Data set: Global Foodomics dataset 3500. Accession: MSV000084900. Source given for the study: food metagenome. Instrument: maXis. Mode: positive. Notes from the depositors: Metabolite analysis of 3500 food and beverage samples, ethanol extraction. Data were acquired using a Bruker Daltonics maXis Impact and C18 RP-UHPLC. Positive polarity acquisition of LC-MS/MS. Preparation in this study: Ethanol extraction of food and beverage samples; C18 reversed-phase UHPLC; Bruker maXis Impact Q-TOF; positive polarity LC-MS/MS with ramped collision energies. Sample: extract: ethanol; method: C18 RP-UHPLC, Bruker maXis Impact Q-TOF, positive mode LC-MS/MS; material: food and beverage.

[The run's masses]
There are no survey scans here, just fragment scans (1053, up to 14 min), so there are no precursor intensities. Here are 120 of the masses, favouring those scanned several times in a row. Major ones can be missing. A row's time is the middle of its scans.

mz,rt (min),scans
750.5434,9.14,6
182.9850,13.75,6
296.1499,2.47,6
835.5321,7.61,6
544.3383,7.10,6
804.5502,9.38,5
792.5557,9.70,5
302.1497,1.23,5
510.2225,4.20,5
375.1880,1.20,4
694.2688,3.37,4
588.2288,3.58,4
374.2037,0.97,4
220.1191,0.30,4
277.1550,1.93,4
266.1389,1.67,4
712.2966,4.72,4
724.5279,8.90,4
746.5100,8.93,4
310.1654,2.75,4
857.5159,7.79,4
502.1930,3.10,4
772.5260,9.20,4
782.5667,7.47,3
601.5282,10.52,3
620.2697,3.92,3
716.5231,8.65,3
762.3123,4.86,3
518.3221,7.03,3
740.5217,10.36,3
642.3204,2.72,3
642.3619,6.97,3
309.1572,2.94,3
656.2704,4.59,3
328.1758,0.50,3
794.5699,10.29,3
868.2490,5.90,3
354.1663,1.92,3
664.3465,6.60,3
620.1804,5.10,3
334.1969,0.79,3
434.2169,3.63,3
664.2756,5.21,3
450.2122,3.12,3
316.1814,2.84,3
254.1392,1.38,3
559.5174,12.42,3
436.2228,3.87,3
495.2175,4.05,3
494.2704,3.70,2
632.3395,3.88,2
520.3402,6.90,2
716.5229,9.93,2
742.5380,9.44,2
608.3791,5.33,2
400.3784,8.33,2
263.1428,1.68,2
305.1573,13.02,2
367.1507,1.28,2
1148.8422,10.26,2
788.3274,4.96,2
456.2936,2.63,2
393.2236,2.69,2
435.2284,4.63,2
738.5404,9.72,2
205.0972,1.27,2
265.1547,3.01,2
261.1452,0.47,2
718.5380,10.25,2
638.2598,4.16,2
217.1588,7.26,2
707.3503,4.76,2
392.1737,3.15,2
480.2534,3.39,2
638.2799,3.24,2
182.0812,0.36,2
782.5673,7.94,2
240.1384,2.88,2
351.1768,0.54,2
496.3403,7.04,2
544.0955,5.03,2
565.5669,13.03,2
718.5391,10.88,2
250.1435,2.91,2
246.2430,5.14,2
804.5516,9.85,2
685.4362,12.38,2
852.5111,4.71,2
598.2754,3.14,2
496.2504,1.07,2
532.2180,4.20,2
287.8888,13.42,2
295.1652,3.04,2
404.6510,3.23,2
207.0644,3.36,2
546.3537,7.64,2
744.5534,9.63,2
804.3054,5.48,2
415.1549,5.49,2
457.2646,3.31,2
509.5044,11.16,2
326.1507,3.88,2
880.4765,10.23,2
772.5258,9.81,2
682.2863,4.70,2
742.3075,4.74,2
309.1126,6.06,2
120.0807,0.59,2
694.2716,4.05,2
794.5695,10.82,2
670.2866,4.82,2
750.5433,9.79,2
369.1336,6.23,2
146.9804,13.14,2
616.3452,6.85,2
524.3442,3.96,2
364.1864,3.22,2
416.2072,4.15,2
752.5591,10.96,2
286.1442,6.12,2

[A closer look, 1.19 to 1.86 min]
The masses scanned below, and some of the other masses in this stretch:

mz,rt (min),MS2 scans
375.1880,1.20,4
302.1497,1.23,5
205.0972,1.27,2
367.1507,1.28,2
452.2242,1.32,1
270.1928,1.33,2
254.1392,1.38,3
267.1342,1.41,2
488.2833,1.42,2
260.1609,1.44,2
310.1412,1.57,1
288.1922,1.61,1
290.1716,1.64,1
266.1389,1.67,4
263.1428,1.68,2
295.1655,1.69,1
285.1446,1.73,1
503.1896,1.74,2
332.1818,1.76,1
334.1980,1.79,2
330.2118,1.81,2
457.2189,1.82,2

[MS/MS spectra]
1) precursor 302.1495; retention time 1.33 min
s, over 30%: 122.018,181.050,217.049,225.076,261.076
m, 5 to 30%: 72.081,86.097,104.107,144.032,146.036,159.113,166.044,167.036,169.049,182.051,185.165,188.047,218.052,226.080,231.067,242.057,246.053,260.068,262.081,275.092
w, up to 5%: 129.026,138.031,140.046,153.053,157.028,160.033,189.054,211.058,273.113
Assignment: Fragments with one fitting formula: 159.113 C7H15N2O2+, 104.107 C5H14NO+, 86.097 C5H12N+, 72.081 C4H10N+. Possible markers: 86.097 (leucine or isoleucine immonium).

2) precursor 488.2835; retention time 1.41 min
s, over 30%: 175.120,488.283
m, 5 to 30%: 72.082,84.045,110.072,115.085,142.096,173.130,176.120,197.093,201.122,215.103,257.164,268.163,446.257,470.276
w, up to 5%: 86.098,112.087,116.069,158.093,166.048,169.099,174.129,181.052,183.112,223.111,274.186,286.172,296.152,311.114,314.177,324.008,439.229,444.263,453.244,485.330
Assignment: Fragments with one fitting formula: 112.087 C5H10N3+, 84.045 C4H6NO+. Possible markers: 84.045 (glutamate or glutamine fragment).

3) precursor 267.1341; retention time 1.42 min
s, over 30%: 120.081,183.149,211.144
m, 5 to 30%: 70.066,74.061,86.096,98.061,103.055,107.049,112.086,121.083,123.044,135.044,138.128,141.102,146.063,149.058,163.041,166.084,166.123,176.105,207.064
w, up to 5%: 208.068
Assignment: C13H19N2O4+; most likely C13H18N2O4 as [M+H]+. No structure assigned. Class: Carboxylic acids and derivatives.
Structure candidates for C13H18N2O4 [M+H]+, most likely first:
H-Thr-Phe-OH, CC(O)C(N)C(=O)NC(Cc1ccccc1)C(=O)O (0.21)
something else (0.79)
Assigned peaks:
70.066: C4H8N+
74.061: C3H8NO+
86.096: C5H12N+
98.061: C5H8NO+
107.049: C7H7O+
120.081: C8H10N+
123.044: C7H7O2+
135.044: C8H7O2+
138.128: C9H16N+
141.102: C7H13N2O+
166.123: C10H16NO+
183.149: C10H19N2O+ loss of C3O3
211.144: C11H19N2O2+ loss of C2O2

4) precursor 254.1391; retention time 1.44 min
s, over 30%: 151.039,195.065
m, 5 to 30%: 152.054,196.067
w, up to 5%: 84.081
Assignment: C13H20NO4+; most likely C13H20NO4 as [M]+. No structure assigned.
Structure candidates for C13H20NO4 [M]+, most likely first:
2-(4-hydroxy-3-methoxybenzoyl)oxyethyl-trimethylazanium, COc1cc(C(=O)OCC[N+](C)(C)C)ccc1O (in silico) (0.19)
something else (0.81)
Assigned peaks:
84.081: C5H10N+
151.039: C8H7O3+
195.065: C10H11O4+ loss of C3H9N

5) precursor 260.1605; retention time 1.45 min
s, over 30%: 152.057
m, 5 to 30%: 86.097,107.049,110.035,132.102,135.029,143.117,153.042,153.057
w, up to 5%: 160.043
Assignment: Fragments with one fitting formula: 132.102 C6H14NO2+.

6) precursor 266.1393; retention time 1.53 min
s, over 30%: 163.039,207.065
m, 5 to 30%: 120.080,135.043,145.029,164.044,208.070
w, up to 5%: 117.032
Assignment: Losses from the precursor: C3H9N to 207.065. Ranked ion formulas (unconfirmed): C14H20NO4+, score 0.82. Assuming C14H20NO4+: fragment formulas: 207.065 C11H11O4+, 163.039 C9H7O3+, 145.029 C9H5O2+, 135.043 C8H7O2+, 120.080 C8H10N+. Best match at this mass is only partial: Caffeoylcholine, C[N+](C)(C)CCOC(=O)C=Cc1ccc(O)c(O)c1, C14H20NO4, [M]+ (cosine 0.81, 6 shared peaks).

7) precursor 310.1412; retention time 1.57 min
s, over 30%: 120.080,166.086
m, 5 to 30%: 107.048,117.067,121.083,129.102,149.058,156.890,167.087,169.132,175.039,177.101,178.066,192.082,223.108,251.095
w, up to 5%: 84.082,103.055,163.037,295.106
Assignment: Likely Ser-Gly-Phe, NC(CO)C(=O)NCC(=O)NC(Cc1ccccc1)C(=O)O or a close isomer (C14H19N3O5, [M+H]+).
Assigned peaks:
103.055: C8H7+
107.048: C7H7O+
120.080: C8H10N+
129.102: C6H13N2O+
166.086: C9H12NO2+
175.039: C10H7O3+
178.066: C13H8N+
223.108: C11H15N2O3+ loss of C3H5NO2

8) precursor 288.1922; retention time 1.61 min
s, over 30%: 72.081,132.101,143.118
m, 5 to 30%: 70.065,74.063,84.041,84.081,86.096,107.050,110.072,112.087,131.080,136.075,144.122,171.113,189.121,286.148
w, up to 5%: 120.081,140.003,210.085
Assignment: C13H26N3O4+; most likely C13H25N3O4 as [M+H]+. No structure assigned.
Structure candidates for C13H25N3O4 [M+H]+, most likely first:
Ala-Val-Val, CC(N)C(=O)NC(C(=O)NC(C(=O)O)C(C)C)C(C)C (0.35)
Val-Ala-Val, CC(NC(=O)C(N)C(C)C)C(=O)NC(C(=O)O)C(C)C (0.04)
something else (0.61)
Assigned peaks:
70.065: C4H8N+
72.081: C4H10N+
84.081: C5H10N+
86.096: C5H12N+
107.050: C7H7O+
110.072: C5H8N3+
112.087: C5H10N3+
120.081: C8H10N+
132.101: C6H14NO2+
136.075: C8H10NO+
143.118: C7H15N2O+
171.113: C8H15N2O2+

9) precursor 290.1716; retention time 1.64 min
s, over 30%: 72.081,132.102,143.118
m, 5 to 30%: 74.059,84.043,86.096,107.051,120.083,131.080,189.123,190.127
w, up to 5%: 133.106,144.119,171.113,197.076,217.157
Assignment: C12H24N3O5+; most likely C12H23N3O5 as [M+H]+. No structure assigned.
Structure candidates for C12H23N3O5 [M+H]+, most likely first:
Thr-Gly-Ile, CCC(C)C(NC(=O)CNC(=O)C(N)C(C)O)C(=O)O (0.10)
Gly-Ile-Thr, CCC(C)C(NC(=O)CN)C(=O)NC(C(=O)O)C(C)O (0.07)
Ala-Val-Thr, CC(N)C(=O)NC(C(=O)NC(C(=O)O)C(C)O)C(C)C (0.07)
Thr-Gly-Leu, CC(C)CC(NC(=O)CNC(=O)C(N)C(C)O)C(=O)O (0.06)
Val-Ala-Thr, CC(NC(=O)C(N)C(C)C)C(=O)NC(C(=O)O)C(C)O (0.06)
something else (0.64)
Assigned peaks:
72.081: C4H10N+
74.059: C3H8NO+
86.096: C5H12N+
132.102: C6H14NO2+
143.118: C7H15N2O+
171.113: C8H15N2O2+
189.123: C8H17N2O3+

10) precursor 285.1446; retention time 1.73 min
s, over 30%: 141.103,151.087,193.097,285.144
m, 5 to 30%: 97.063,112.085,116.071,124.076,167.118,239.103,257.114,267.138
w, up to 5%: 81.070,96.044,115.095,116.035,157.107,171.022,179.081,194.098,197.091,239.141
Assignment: Tentative composition C13H21N2O5+.
Assigned peaks:
81.070: C6H9+
96.044: C5H6NO+
116.035: C4H6NO3+
116.071: C5H10NO2+
124.076: C7H10NO+
141.103: C7H13N2O+
151.087: C8H11N2O+
167.118: C9H15N2O+
179.081: C9H11N2O2+
193.097: C10H13N2O2+ loss of C3H8O3
197.091: C9H13N2O3+ loss of C4H8O2
239.103: C11H15N2O4+ loss of C2H6O
285.144: C13H21N2O5+ (precursor)

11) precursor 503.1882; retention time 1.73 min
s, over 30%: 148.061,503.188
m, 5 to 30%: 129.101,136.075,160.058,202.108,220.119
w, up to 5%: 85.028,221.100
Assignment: Fragments with one fitting formula: 136.075 C8H10NO+, 85.028 C4H5O2+. Possible markers: 136.075 (tyrosine immonium).

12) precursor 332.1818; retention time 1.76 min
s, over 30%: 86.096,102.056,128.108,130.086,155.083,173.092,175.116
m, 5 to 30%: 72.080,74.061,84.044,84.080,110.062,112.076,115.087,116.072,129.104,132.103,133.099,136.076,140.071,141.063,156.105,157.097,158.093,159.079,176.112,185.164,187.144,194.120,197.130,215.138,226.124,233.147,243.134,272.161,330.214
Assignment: Tentative composition C14H26N3O6+.
Structure candidates for C14H25N3O6 [M+H]+, most likely first:
Glu-Ala-Leu, CC(C)CC(NC(=O)C(C)NC(=O)C(N)CCC(=O)O)C(=O)O (0.09)
Ile-Glu-Ala, CCC(C)C(N)C(=O)NC(CCC(=O)O)C(=O)NC(C)C(=O)O (0.08)
Ala-Glu-Ile, CCC(C)C(NC(=O)C(CCC(=O)O)NC(=O)C(C)N)C(=O)O (0.06)
something else (0.77)
Assigned peaks:
72.080: C4H10N+
74.061: C3H8NO+
84.044: C4H6NO+
84.080: C5H10N+
86.096: C5H12N+
102.056: C4H8NO2+
112.076: C6H10NO+
115.087: C5H11N2O+
116.072: C5H10NO2+
128.108: C7H14NO+
130.086: C6H12NO2+
132.103: C6H14NO2+
136.076: C8H10NO+
140.071: C7H10NO2+
157.097: C7H13N2O2+
158.093: C6H12N3O2+
173.092: C7H13N2O3+
185.164: C10H21N2O+
187.144: C9H19N2O2+
243.134: C11H19N2O4+ loss of C3H7NO2
272.161: C12H22N3O4+ loss of C2H4O2

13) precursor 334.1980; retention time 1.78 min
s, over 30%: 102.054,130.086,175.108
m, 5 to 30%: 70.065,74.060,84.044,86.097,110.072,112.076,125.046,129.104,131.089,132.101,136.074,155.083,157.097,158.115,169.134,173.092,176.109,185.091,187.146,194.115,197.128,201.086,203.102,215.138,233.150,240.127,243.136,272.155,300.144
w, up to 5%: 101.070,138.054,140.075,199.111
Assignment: Fragments with one fitting formula: 173.092 C7H13N2O3+, 169.134 C9H17N2O+, 157.097 C7H13N2O2+, 130.086 C6H12NO2+, 112.076 C6H10NO+, 110.072 C5H8N3+, 102.054 C4H8NO2+, 86.097 C5H12N+, 84.044 C4H6NO+, 74.060 C3H8NO+, 70.065 C4H8N+. Possible markers: 86.097 (leucine or isoleucine immonium), 84.044 (glutamate or glutamine fragment).

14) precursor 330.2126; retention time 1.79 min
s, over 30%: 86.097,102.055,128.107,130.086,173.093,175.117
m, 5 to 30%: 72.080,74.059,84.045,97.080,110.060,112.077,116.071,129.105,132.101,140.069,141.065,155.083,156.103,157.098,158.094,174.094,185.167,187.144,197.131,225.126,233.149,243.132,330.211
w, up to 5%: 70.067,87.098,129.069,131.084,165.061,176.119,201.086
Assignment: Fragments with one fitting formula: 157.098 C7H13N2O2+, 128.107 C7H14NO+, 116.071 C5H10NO2+, 110.060 C6H8NO+, 102.055 C4H8NO2+, 86.097 C5H12N+, 84.045 C4H6NO+, 72.080 C4H10N+. Possible markers: 86.097 (leucine or isoleucine immonium), 84.045 (glutamate or glutamine fragment).

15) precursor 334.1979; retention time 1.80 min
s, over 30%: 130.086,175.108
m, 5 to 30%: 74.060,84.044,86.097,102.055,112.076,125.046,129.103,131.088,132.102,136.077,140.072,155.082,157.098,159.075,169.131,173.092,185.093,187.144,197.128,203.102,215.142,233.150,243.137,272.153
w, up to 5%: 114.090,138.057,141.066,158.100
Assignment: Fragments with one fitting formula: 173.092 C7H13N2O3+, 157.098 C7H13N2O2+, 155.082 C7H11N2O2+, 132.102 C6H14NO2+, 130.086 C6H12NO2+, 112.076 C6H10NO+, 102.055 C4H8NO2+, 86.097 C5H12N+, 84.044 C4H6NO+, 74.060 C3H8NO+. Possible markers: 86.097 (leucine or isoleucine immonium). Ranked ion formulas (unconfirmed): C14H28N3O6+, score 0.15.

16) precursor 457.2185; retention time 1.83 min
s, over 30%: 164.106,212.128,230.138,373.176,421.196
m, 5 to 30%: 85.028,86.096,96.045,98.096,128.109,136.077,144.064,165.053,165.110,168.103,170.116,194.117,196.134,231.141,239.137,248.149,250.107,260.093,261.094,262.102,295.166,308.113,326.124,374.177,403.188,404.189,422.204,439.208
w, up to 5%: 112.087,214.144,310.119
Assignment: C21H33N2O9+; most likely C21H32N2O9 as [M+H]+. No structure assigned. Class: Carboxylic acids and derivatives.
Assigned peaks:
85.028: C4H5O2+
86.096: C5H12N+
96.045: C5H6NO+
98.096: C6H12N+
164.106: C10H14NO+
194.117: C11H16NO2+
196.134: C11H18NO2+
212.128: C11H18NO3+
214.144: C11H20NO3+
230.138: C11H20NO4+
248.149: C11H22NO5+
250.107: C13H16NO4+
261.094: C6H17N2O9+
295.166: C15H23N2O4+
308.113: C15H18NO6+
326.124: C15H20NO7+
373.176: C20H25N2O5+
403.188: C21H27N2O6+ loss of 3 H2O
421.196: C21H29N2O7+ loss of 2 H2O
422.204: C21H30N2O7+•
439.208: C21H31N2O8+ loss of H2O

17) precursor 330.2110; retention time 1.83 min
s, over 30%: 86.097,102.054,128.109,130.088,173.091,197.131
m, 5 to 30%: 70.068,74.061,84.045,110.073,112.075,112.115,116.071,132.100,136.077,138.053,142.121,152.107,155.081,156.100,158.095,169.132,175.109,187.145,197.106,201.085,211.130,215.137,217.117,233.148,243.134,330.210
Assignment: Fragments with one fitting formula: 152.107 C9H14NO+, 84.045 C4H6NO+, 74.061 C3H8NO+. Possible markers: 84.045 (glutamate or glutamine fragment).

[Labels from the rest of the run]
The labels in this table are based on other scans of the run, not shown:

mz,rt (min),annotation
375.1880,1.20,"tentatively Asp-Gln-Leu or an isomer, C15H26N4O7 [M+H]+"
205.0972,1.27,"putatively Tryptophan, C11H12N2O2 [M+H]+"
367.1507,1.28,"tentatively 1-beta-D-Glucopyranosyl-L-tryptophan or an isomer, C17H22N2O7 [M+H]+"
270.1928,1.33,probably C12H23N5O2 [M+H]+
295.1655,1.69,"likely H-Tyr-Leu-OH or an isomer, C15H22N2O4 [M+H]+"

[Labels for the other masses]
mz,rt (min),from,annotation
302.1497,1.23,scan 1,not assigned
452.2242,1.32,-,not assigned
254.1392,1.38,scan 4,probably C13H20NO4 [M]+
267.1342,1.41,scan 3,probably C13H18N2O4 [M+H]+
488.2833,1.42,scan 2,not assigned
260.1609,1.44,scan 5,not assigned
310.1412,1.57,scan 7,"likely Ser-Gly-Phe or an isomer, C14H19N3O5 [M+H]+"
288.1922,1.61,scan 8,probably C13H25N3O4 [M+H]+
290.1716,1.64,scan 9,probably C12H23N3O5 [M+H]+
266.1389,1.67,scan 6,not assigned
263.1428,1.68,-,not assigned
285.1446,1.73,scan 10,tentatively C13H21N2O5+
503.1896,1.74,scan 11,not assigned
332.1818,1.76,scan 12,tentatively C14H26N3O6+
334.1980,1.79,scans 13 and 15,not assigned
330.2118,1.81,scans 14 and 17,not assigned
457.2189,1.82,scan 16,probably C21H32N2O9 [M+H]+